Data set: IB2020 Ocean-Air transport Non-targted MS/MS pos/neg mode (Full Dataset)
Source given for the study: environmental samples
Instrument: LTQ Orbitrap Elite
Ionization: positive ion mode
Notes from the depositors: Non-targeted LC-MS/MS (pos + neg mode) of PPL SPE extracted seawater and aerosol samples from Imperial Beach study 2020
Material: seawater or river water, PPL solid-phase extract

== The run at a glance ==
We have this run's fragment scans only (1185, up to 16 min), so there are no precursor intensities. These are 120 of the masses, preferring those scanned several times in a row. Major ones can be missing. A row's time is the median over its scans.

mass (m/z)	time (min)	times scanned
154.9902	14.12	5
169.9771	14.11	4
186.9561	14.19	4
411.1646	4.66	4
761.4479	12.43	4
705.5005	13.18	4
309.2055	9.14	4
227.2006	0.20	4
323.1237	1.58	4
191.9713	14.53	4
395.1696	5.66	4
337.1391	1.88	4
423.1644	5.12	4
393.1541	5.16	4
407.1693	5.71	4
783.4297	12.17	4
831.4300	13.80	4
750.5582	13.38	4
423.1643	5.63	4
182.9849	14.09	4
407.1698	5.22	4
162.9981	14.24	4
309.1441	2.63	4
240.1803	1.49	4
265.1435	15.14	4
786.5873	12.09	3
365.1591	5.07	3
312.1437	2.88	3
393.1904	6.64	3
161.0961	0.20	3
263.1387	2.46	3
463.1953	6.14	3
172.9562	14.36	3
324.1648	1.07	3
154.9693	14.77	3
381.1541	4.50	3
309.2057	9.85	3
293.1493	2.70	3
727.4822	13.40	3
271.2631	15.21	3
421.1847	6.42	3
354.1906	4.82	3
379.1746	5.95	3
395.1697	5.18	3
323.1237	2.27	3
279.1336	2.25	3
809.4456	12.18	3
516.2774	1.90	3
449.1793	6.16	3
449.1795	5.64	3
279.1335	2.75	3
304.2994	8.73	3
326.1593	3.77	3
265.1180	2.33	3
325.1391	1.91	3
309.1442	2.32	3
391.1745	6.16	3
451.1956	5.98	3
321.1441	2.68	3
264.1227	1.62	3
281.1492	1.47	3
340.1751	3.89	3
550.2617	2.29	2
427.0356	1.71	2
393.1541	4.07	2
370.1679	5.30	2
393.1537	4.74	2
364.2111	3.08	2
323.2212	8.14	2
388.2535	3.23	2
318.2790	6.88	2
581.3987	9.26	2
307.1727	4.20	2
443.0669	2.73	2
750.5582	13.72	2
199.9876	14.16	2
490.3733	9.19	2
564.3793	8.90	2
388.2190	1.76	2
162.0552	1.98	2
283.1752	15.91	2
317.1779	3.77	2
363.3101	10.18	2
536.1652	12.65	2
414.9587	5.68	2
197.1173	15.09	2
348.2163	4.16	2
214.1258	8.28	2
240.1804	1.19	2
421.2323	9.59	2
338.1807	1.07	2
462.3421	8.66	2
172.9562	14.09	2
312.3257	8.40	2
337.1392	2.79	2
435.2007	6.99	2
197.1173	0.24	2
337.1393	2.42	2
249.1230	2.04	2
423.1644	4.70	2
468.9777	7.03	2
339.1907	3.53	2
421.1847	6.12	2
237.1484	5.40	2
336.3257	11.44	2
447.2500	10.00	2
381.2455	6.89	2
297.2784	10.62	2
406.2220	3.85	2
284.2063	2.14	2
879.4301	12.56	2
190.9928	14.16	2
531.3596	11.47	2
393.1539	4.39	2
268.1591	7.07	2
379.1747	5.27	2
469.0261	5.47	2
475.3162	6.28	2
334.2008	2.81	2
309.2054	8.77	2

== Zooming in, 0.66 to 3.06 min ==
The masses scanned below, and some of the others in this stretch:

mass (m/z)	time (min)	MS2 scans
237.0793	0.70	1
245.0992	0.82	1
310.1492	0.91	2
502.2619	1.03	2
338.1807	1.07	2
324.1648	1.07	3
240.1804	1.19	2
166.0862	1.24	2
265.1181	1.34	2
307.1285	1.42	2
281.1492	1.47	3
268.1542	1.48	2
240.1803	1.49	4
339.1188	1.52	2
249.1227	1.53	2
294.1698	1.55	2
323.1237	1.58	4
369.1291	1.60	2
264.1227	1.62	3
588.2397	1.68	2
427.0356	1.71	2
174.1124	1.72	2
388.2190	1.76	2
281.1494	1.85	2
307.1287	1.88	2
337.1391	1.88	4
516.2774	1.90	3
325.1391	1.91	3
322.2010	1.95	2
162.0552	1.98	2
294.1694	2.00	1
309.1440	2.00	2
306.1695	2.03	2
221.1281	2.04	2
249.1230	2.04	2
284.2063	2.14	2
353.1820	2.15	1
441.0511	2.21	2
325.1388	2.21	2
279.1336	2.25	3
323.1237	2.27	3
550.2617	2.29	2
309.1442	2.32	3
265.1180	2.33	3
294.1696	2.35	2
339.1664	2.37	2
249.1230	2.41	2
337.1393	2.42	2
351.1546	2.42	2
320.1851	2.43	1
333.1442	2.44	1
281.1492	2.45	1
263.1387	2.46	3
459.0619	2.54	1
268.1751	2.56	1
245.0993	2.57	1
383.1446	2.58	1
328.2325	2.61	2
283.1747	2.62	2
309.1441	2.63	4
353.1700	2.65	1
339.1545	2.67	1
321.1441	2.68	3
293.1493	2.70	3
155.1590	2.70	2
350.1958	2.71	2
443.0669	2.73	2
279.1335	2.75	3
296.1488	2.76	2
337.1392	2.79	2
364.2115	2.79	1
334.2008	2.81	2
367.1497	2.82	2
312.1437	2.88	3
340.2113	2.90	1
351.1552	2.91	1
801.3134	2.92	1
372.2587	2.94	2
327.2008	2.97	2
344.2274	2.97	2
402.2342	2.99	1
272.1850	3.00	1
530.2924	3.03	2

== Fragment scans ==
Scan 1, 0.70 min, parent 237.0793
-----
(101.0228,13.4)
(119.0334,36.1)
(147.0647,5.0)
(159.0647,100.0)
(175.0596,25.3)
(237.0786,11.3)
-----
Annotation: Ranked ion formulas (unconfirmed): C9H17O5S+, score 0.55. The first would be C9H16O5S as [M+H]+. Under C9H17O5S+: peaks explained: 175.0596 C7H11O5+, 159.0647 C7H11O4+, 147.0647 C6H11O4+, 119.0334 C4H7O4+, 101.0228 C4H5O3+. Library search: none.

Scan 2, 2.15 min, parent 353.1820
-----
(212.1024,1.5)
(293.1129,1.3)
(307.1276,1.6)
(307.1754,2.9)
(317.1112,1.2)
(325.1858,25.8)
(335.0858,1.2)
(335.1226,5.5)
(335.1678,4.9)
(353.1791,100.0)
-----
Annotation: Ion formula C16H25N4O5+; adduct and structure open. Confidence 1.00.
Peak formulas, by exact mass:
- 353.1791: C16H25N4O5+ (precursor)
- 325.1858: C15H25N4O4+ (loss of CO)
- 307.1754: C15H23N4O3+ (loss of CH2O2)
- 307.1276: C15H19N2O5+ (loss of CH6N2)
- 212.1024: C9H14N3O3+ (loss of C7H11NO2)

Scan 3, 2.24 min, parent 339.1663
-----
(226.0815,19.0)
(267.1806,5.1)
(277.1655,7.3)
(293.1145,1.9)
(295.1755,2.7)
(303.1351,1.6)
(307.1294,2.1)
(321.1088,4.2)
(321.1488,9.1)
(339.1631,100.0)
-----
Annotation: Tentative composition C15H23N4O5+. This spectrum alone may not be enough to confirm it. Confidence 0.62.
Peak formulas, by exact mass:
- 339.1631: C15H23N4O5+ (precursor)
- 295.1755: C14H23N4O3+ (loss of CO2)
- 267.1806: C13H23N4O2+ (loss of C2O3)
- 226.0815: C9H12N3O4+ (loss of C6H11NO)

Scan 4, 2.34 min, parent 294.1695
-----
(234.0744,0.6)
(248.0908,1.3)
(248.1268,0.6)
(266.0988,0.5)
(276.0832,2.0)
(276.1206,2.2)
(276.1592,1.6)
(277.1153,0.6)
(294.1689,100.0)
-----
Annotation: Likely metal adduct ion. This scan alone may not settle the call. Confidence 0.70.

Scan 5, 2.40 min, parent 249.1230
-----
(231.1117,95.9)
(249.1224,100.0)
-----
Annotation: Likely formula C13H16N2O3 ([M+H]+, ion C13H17N2O3+). This scan alone may not settle the call. Confidence 0.86.
Peak formulas, by exact mass:
- 249.1224: C13H17N2O3+ (precursor)
- 231.1117: C13H15N2O2+ (loss of H2O)
Possible structures for C13H16N2O3 [M+H]+ (probability):
- COc1ccc(C(O)c2nccn2C)cc1OC: 10%
- (2,4-dimethoxyphenyl)-(1-methylimidazol-2-yl)methanol, COc1ccc(C(O)c2nccn2C)c(OC)c1: 3%
- other: 87%

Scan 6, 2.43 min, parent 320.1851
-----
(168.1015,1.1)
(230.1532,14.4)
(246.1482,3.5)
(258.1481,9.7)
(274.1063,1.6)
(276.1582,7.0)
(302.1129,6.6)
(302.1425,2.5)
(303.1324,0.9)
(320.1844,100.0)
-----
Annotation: Tentative composition C18H26NO4+. Confidence 0.69.
Peak formulas, by exact mass:
- 320.1844: C18H26NO4+ (precursor)
- 276.1582: C16H22NO3+ (loss of C2H4O)
- 258.1481: C16H20NO2+ (loss of C2H6O2)
- 246.1482: C15H20NO2+ (loss of C3H6O2)
- 230.1532: C15H20NO+ (loss of C3H6O3)
- 168.1015: C9H14NO2+ (loss of C9H12O2)

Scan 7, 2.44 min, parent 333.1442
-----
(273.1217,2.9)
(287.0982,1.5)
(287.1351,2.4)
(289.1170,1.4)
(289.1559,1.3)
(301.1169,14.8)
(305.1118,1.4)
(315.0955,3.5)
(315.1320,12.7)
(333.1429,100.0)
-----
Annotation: Likely formula C17H20N2O5 ([M+H]+, ion C17H21N2O5+). Confidence 0.84.
Peak formulas, by exact mass:
- 333.1429: C17H21N2O5+ (precursor)
- 315.1320: C17H19N2O4+ (loss of H2O)
- 305.1118: C15H17N2O5+ (loss of C2H4)
- 301.1169: C16H17N2O4+ (loss of CH4O)
- 289.1170: C15H17N2O4+ (loss of C2H4O)
- 273.1217: C15H17N2O3+ (loss of C2H4O2)

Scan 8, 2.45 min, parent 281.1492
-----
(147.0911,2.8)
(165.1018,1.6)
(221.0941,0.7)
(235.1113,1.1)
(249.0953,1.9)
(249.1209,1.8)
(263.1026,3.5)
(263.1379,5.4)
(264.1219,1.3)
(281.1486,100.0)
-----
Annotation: Tentative composition C14H21N2O4+. Confidence 0.78.
Peak formulas, by exact mass:
- 281.1486: C14H21N2O4+ (precursor)
- 264.1219: C14H18NO4+ (loss of NH3)
- 263.1379: C14H19N2O3+ (loss of H2O)
- 165.1018: C9H13N2O+ (loss of C5H8O3)
- 147.0911: C9H11N2+ (loss of C5H10O4)

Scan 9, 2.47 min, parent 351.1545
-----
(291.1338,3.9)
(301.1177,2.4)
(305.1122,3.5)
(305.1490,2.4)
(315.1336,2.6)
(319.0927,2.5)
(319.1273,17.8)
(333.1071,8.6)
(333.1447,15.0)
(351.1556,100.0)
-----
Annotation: Losses from the precursor: CH4O to 319.1273, CH2O2 to 305.1490, C2H6O to 305.1122. No confident formula. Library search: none.

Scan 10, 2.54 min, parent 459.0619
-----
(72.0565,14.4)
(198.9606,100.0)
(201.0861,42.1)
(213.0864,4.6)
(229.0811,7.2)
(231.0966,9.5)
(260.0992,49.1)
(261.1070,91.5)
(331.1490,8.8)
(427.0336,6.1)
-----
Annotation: Ranked ion formulas (unconfirmed): C18H20ClN2O8S+, score 0.09. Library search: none.

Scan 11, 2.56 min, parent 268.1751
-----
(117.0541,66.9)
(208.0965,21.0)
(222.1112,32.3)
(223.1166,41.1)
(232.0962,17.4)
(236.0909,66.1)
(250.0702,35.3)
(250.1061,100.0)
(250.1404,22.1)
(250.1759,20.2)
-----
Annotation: Ion formula C11H26NO6+; adduct and structure open. This scan alone may not settle the call.

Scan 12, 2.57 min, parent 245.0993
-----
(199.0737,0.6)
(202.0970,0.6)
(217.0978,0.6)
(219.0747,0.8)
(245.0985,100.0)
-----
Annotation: Ion formula C9H18NaO6+; adduct and structure open. This ion alone may not settle the call.

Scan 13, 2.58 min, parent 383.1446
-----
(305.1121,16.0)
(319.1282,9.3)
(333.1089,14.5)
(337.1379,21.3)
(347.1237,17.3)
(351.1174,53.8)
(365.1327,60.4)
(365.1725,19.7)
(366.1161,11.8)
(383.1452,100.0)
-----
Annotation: Losses from the precursor: NH3 to 366.1161, H2O to 365.1327, CH4O to 351.1174, CH2O2 to 337.1379. Ranked ion formulas (unconfirmed): C17H23N2O8+, score 0.87. The first would be C17H22N2O8 as [M+H]+. Under C17H23N2O8+: peaks explained: 366.1161 C17H20NO8+, 365.1327 C17H21N2O7+, 351.1174 C16H19N2O7+, 337.1379 C16H21N2O6+, 319.1282 C16H19N2O5+, 305.1121 C15H17N2O5+. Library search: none.

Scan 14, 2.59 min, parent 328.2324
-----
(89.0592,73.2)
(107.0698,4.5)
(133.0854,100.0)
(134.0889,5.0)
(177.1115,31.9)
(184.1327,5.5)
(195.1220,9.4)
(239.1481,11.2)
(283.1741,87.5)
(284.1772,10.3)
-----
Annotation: Tentatively CCOCCOCCOCCOCCOCCOCCO (C14H30O7, [M+NH4]+). Confidence 0.61. Class: Organooxygen compounds.
Peak formulas, by exact mass:
- 283.1741: C12H27O7+ (loss of C2H7N)
- 239.1481: C10H23O6+ (loss of C4H11NO)
- 195.1220: C8H19O5+ (loss of C6H15NO2)
- 177.1115: C8H17O4+
- 133.0854: C6H13O3+
- 107.0698: C4H11O3+
- 89.0592: C4H9O2+
Possible structures for C14H30O7 [M+NH4]+ (probability):
- CCOCCOCCOCCOCCOCCOCCO: 61%
- other: 39%

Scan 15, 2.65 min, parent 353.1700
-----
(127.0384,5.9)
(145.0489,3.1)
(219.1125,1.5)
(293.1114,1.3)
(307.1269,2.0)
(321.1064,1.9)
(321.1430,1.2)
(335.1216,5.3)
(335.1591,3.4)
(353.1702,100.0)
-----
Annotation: Tentative composition C17H25N2O6+. This ion alone may not settle the call. Confidence 0.53.
Peak formulas, by exact mass:
- 353.1702: C17H25N2O6+ (precursor)
- 335.1591: C17H23N2O5+ (loss of H2O)
- 321.1430: C16H21N2O5+ (loss of CH4O)
- 307.1269: C15H19N2O5+ (loss of C2H6O)
- 293.1114: C14H17N2O5+ (loss of C3H8O)
- 219.1125: C12H15N2O2+ (loss of C5H10O4)
- 145.0489: C6H9O4+
- 127.0384: C6H7O3+

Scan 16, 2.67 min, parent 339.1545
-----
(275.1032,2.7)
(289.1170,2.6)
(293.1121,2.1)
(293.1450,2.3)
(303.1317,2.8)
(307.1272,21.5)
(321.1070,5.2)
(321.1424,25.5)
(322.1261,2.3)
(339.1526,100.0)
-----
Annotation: Likely formula C16H22N2O6 ([M+H]+, ion C16H23N2O6+). Confidence 0.70.
Peak formulas, by exact mass:
- 339.1526: C16H23N2O6+ (precursor)
- 322.1261: C16H20NO6+ (loss of NH3)
- 321.1424: C16H21N2O5+ (loss of H2O)
- 307.1272: C15H19N2O5+ (loss of CH4O)
- 303.1317: C16H19N2O4+ (loss of 2 H2O)
- 293.1121: C14H17N2O5+ (loss of C2H6O)
- 289.1170: C15H17N2O4+

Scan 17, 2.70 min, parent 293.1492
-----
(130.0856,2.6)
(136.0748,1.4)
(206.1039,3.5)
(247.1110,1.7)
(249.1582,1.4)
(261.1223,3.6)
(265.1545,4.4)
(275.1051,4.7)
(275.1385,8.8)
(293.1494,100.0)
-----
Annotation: Tentative composition C15H21N2O4+. Confidence 0.84.
Peak formulas, by exact mass:
- 293.1494: C15H21N2O4+ (precursor)
- 275.1385: C15H19N2O3+ (loss of H2O)
- 261.1223: C14H17N2O3+ (loss of CH4O)
- 249.1582: C14H21N2O2+ (loss of CO2)
- 206.1039: C11H14N2O2+•
- 136.0748: C8H10NO+ (loss of C7H11NO3)
- 130.0856: C6H12NO2+ (loss of C9H9NO2)

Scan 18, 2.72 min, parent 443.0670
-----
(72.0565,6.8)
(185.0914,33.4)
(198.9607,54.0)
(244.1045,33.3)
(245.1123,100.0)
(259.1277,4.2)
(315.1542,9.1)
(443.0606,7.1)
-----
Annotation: Ranked ion formulas (unconfirmed): C18H20ClN2O7S+, score 0.15. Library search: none.

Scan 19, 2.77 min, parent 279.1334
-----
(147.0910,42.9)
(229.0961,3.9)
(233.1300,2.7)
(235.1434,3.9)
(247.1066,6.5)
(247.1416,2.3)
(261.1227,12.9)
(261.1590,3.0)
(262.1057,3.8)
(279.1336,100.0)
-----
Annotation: Likely formula C14H18N2O4 ([M+H]+, ion C14H19N2O4+). Confidence 0.77.
Peak formulas, by exact mass:
- 279.1336: C14H19N2O4+ (precursor)
- 262.1057: C14H16NO4+ (loss of NH3)
- 261.1227: C14H17N2O3+ (loss of H2O)
- 247.1066: C13H15N2O3+ (loss of CH4O)
- 235.1434: C13H19N2O2+ (loss of CO2)
- 229.0961: C13H13N2O2+
- 147.0910: C9H11N2+ (loss of C5H8O4)

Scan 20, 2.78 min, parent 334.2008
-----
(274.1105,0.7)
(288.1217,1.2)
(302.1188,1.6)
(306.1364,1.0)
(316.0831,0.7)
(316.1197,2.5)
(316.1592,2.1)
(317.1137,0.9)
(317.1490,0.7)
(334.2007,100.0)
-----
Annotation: Tentative composition C19H28NO4+. This spectrum alone may not be enough to confirm it.

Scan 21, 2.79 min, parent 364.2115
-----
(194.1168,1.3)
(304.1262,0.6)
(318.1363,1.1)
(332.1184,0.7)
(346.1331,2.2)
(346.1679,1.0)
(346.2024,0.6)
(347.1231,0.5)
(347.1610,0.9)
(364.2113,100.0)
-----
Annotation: Ion formula C20H30NO5+; adduct and structure open. This scan alone may not settle the call.

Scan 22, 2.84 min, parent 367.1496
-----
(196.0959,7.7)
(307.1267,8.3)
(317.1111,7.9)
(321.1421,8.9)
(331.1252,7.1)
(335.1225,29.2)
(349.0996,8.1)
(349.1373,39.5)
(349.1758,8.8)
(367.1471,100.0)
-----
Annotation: Tentative composition C17H23N2O7+. This spectrum alone may not be enough to confirm it. Confidence 0.63.
Peak formulas, by exact mass:
- 367.1471: C17H23N2O7+ (precursor)
- 349.1373: C17H21N2O6+ (loss of H2O)
- 335.1225: C16H19N2O6+ (loss of CH4O)
- 321.1421: C16H21N2O5+ (loss of CH2O2)
- 317.1111: C16H17N2O5+
- 307.1267: C15H19N2O5+ (loss of C2H4O2)
- 196.0959: C10H14NO3+ (loss of C7H9NO4)
Possible structures for C17H22N2O7 [M+H]+ (probability):
- Tryptophan 2-C-mannoside, NC(Cc1c(C2OC(CO)C(O)C(O)C2O)[nH]c2ccccc12)C(=O)O: 32%
- O=C(O)C1Cc2c([nH]c3ccccc23)C(C(O)C(O)C(O)C(O)CO)N1: 5%
- 1-beta-D-Glucopyranosyl-L-tryptophan, NC(Cc1cn(C2OC(CO)C(O)C(O)C2O)c2ccccc12)C(=O)O: 3%
- other: 60%

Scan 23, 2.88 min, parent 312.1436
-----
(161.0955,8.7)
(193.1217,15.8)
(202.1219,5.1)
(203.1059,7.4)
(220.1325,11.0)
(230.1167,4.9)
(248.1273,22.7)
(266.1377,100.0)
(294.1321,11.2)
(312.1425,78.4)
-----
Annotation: C15H21NO6, seen as [M+H]+. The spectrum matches 3-Pyrrolidineacetic acid, 2-carboxy-4-[(1Z,3E,5R)-5-carboxy-1-methyl-1,3-hexadien-1-yl]-, (2S,3S,4S)-, CC(=CC=CC(C)C(=O)O)C1CNC(C(=O)O)C1CC(=O)O (MSI level 2). Class: Organic acids and derivatives / Carboxylic acids and derivatives.
Peak formulas, by exact mass:
- 312.1425: C15H22NO6+ (precursor)
- 294.1321: C15H20NO5+ (loss of H2O)
- 266.1377: C14H20NO4+ (loss of CH2O2)
- 248.1273: C14H18NO3+ (loss of CH2O2 + H2O)
- 230.1167: C14H16NO2+
- 220.1325: C13H18NO2+ (loss of C2H4O4)
- 203.1059: C13H15O2+ (loss of C2H7NO4)
- 202.1219: C13H16NO+ (loss of C2H6O5)
- 193.1217: C12H17O2+ (loss of C3H5NO4)
- 161.0955: C11H13O+ (loss of C4H9NO5)

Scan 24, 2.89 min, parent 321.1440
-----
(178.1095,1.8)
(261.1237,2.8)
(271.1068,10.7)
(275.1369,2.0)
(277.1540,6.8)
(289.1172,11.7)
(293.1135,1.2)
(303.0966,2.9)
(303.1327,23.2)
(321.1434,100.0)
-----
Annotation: This mass peaks at the same time as that of scan 16, and the two masses fit one molecule, C16H22N2O6, as [M+H]+ there and [M+H-H2O]+ here. That would make the ion C16H21N2O5+.
Peak formulas, by exact mass:
- 321.1434: C16H21N2O5+ (precursor)
- 303.1327: C16H19N2O4+ (loss of H2O)
- 289.1172: C15H17N2O4+ (loss of CH4O)
- 277.1540: C15H21N2O3+ (loss of CO2)
- 275.1369: C15H19N2O3+ (loss of CH2O2)
- 271.1068: C15H15N2O3+

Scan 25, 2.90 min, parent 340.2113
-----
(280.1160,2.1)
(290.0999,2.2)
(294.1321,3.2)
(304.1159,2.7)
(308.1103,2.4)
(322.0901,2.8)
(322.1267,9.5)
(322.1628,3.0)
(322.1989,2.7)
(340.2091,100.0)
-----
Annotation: Reads as calcium adduct ion (CaC12H34N3O5+). Confidence 0.52.

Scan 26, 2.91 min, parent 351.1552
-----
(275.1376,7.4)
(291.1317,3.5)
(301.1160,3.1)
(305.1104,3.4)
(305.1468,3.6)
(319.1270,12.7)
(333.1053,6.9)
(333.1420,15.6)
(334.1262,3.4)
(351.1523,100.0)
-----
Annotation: Tentative composition C17H23N2O6+. Confidence 0.75.
Peak formulas, by exact mass:
- 351.1523: C17H23N2O6+ (precursor)
- 334.1262: C17H20NO6+ (loss of NH3)
- 333.1420: C17H21N2O5+ (loss of H2O)
- 319.1270: C16H19N2O5+ (loss of CH4O)
- 301.1160: C16H17N2O4+
- 291.1317: C15H19N2O4+ (loss of C2H4O2)
- 275.1376: C15H19N2O3+ (loss of C2H4O3)

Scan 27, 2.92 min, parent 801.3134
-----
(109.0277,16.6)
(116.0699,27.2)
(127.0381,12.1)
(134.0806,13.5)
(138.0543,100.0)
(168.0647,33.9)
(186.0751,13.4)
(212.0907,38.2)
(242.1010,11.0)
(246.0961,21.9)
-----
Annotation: Tentative composition C32H53N2O21+. Confidence 0.65.
Peak formulas, by exact mass:
- 246.0961: C10H16NO6+
- 242.1010: C11H16NO5+
- 212.0907: C10H14NO4+
- 186.0751: C8H12NO4+
- 168.0647: C8H10NO3+
- 138.0543: C7H8NO2+
- 134.0806: C5H12NO3+
- 127.0381: C6H7O3+
- 116.0699: C5H10NO2+
- 109.0277: C6H5O2+

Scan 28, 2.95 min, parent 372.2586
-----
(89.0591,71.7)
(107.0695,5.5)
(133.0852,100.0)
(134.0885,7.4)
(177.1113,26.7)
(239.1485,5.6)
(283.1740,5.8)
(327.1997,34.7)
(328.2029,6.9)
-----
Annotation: Likely formula C16H34O8 ([M+NH4]+, ion C16H38NO8+). Confidence 0.98. Class: Organooxygen compounds.
Peak formulas, by exact mass:
- 327.1997: C14H31O8+ (loss of C2H7N)
- 283.1740: C12H27O7+ (loss of C4H11NO)
- 239.1485: C10H23O6+ (loss of C6H15NO2)
- 177.1113: C8H17O4+
- 133.0852: C6H13O3+
- 107.0695: C4H11O3+
- 89.0591: C4H9O2+

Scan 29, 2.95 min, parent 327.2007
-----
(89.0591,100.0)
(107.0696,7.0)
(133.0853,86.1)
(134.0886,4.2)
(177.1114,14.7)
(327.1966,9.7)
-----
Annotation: Ion formula C14H31O8+; adduct and structure open. Confidence 1.00.
Peak formulas, by exact mass:
- 327.1966: C14H31O8+ (precursor)
- 177.1114: C8H17O4+ (loss of C6H14O4)
- 133.0853: C6H13O3+ (loss of C8H18O5)
- 107.0696: C4H11O3+
- 89.0591: C4H9O2+

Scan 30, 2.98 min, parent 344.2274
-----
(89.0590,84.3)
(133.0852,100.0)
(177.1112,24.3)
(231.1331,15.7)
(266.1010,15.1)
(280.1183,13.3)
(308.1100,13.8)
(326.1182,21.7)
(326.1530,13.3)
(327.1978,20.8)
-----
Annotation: Tentatively heptaethylene glycol, OCCOCCOCCOCCOCCOCCOCCO (C14H30O8, [M+NH4]+). Confidence 0.61. Class: Organooxygen compounds.
Peak formulas, by exact mass:
- 177.1112: C8H17O4+
- 133.0852: C6H13O3+
- 89.0590: C4H9O2+
Possible structures for C14H30O8 [M+NH4]+ (probability):
- heptaethylene glycol, OCCOCCOCCOCCOCCOCCOCCO: 61%
- other: 39%

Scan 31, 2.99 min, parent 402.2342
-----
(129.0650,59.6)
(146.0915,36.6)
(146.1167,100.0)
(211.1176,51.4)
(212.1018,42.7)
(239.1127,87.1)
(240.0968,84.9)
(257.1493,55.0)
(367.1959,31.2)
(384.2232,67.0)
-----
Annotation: Likely formula C17H31N5O6 ([M+H]+, ion C17H32N5O6+). Confidence 1.00. Class: Polypeptides.
Peak formulas, by exact mass:
- 384.2232: C17H30N5O5+ (loss of H2O)
- 367.1959: C17H27N4O5+ (loss of H2O + NH3)
- 240.0968: C10H14N3O4+ (loss of C7H18N2O2)
- 239.1127: C10H15N4O3+ (loss of C7H17NO3)
- 212.1018: C9H14N3O3+ (loss of C8H18N2O3)
- 211.1176: C9H15N4O2+ (loss of C8H17NO4)
- 146.1167: C7H16NO2+
- 146.0915: C5H12N3O2+
- 129.0650: C5H9N2O2+
Possible structures for C17H31N5O6 [M+H]+ (probability):
- COC(=O)C(CC(C)C)NC(=O)C(CCC(N)=O)NC(=O)C(N)CCC(N)=O (in silico): 7%
- CCC(C)C(NC(=O)C(CCC(N)=O)NC(=O)C(N)CCC(N)=O)C(=O)OC (in silico): 5%
- other: 88%

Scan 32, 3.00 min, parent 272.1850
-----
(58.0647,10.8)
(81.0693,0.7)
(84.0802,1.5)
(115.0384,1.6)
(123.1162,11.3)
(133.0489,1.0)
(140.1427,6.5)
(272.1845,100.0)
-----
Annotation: Ion formula C14H26NO4+; adduct and structure open. Confidence 1.00. Class: Fatty Acyls.
Peak formulas, by exact mass:
- 272.1845: C14H26NO4+ (precursor)
- 140.1427: C9H18N+ (loss of C5H8O4)
- 133.0489: C5H9O4+ (loss of C9H17N)
- 123.1162: C9H15+ (loss of C5H11NO4)
- 115.0384: C5H7O3+ (loss of C9H19NO)
- 84.0802: C5H10N+ (loss of C9H16O4)
- 81.0693: C6H9+ (loss of C8H17NO4)
- 58.0647: C3H8N+

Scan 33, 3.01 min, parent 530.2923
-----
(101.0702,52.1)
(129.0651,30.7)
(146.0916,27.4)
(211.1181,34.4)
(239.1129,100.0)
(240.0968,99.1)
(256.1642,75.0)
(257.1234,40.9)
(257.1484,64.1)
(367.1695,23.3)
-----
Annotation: Likely formula C22H39N7O8 ([M+H]+, ion C22H40N7O8+). Confidence 0.98. Class: Polypeptides.
Peak formulas, by exact mass:
- 367.1695: C15H23N6O5+ (loss of C7H17NO3)
- 257.1484: C12H21N2O4+
- 257.1234: C10H17N4O4+
- 256.1642: C12H22N3O3+
- 240.0968: C10H14N3O4+
- 239.1129: C10H15N4O3+
- 211.1181: C9H15N4O2+
- 146.0916: C5H12N3O2+
- 129.0651: C5H9N2O2+
- 101.0702: C4H9N2O+

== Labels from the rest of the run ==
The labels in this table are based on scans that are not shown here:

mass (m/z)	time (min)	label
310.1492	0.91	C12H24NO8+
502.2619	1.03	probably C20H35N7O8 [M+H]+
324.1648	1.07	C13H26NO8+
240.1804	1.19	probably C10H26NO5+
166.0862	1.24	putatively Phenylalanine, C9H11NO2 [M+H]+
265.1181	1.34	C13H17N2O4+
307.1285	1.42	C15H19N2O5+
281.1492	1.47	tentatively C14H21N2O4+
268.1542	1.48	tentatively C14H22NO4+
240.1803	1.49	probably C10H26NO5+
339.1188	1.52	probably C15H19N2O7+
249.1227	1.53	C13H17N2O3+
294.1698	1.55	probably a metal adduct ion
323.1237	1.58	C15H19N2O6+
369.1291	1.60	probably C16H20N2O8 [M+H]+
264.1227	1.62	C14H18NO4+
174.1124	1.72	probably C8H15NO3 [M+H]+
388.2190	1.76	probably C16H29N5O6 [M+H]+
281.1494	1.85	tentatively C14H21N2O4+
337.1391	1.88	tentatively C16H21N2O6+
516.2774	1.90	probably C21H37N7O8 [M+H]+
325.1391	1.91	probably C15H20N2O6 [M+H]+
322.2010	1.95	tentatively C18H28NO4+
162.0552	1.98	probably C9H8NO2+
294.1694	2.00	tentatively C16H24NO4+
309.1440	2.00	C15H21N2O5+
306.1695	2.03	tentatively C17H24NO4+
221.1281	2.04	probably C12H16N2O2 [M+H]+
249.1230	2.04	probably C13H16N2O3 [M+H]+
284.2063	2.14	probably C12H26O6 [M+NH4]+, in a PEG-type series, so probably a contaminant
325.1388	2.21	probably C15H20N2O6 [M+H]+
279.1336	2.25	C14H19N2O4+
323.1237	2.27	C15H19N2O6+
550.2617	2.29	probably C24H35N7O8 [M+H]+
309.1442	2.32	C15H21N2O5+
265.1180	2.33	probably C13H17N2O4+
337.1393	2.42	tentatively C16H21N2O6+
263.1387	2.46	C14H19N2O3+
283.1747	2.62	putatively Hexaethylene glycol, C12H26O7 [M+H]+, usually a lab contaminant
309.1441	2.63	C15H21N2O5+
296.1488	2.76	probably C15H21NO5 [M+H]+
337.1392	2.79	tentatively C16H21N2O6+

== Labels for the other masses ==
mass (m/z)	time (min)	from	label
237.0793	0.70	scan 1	no label
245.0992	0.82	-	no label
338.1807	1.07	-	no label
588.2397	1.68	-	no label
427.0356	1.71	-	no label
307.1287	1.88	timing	probably [M+H-H2O]+ of the molecule that gives 325.1391 (C15H20N2O6)
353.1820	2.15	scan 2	C16H25N4O5+
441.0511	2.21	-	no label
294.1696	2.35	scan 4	probably a metal adduct ion
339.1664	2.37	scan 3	tentatively C15H23N4O5+
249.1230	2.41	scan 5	probably C13H16N2O3 [M+H]+
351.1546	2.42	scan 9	no label
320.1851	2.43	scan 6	tentatively C18H26NO4+
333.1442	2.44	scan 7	probably C17H20N2O5 [M+H]+
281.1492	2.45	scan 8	tentatively C14H21N2O4+
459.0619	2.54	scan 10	no label
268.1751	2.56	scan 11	probably C11H26NO6+
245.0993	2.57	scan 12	probably C9H18NaO6+
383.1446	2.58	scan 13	no label
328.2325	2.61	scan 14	tentatively CCOCCOCCOCCOCCOCCOCCO, C14H30O7 [M+NH4]+, usually a lab contaminant
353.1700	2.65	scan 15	tentatively C17H25N2O6+
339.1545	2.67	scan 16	probably C16H22N2O6 [M+H]+
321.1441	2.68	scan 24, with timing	probably [M+H-H2O]+ of the molecule that gives 339.1545 (C16H22N2O6)
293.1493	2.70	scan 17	tentatively C15H21N2O4+
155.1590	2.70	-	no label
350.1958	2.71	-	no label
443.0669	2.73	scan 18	no label
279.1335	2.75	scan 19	probably C14H18N2O4 [M+H]+
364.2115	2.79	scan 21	probably C20H30NO5+
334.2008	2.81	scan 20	tentatively C19H28NO4+
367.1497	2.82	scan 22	tentatively C17H23N2O7+
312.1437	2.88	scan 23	putatively 3-Pyrrolidineacetic acid, 2-carboxy-4-[(1Z,3E,5R)-5-carboxy-1-methyl-1,3-hexadien-1-yl]-, (2S,3S,4S)-, C15H21NO6 [M+H]+
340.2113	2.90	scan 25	probably a calcium adduct ion
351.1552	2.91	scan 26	tentatively C17H23N2O6+
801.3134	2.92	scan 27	tentatively C32H53N2O21+
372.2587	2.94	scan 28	probably C16H34O8 [M+NH4]+, in a PEG-type series, so probably a contaminant
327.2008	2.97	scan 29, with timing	probably [M+H]+ of the molecule that gives 344.2274 (tentatively heptaethylene glycol), usually a lab contaminant
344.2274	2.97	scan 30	tentatively heptaethylene glycol, C14H30O8 [M+NH4]+, usually a lab contaminant
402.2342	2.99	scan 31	probably C17H31N5O6 [M+H]+
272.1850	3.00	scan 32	C14H26NO4+
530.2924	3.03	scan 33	probably C22H39N7O8 [M+H]+

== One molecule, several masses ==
- At 1.91 min, 2 masses probably come from one molecule, C15H20N2O6: 325.1391 [M+H]+ and 307.1287 [M+H-H2O]+.
- At 2.67 min, 2 masses probably come from one molecule, C16H22N2O6: 339.1545 [M+H]+ and 321.1441 [M+H-H2O]+.
- At 2.97 min, 2 masses probably come from one molecule, tentatively heptaethylene glycol (C14H30O8), usually a lab contaminant: 344.2274 [M+NH4]+ and 327.2008 [M+H]+.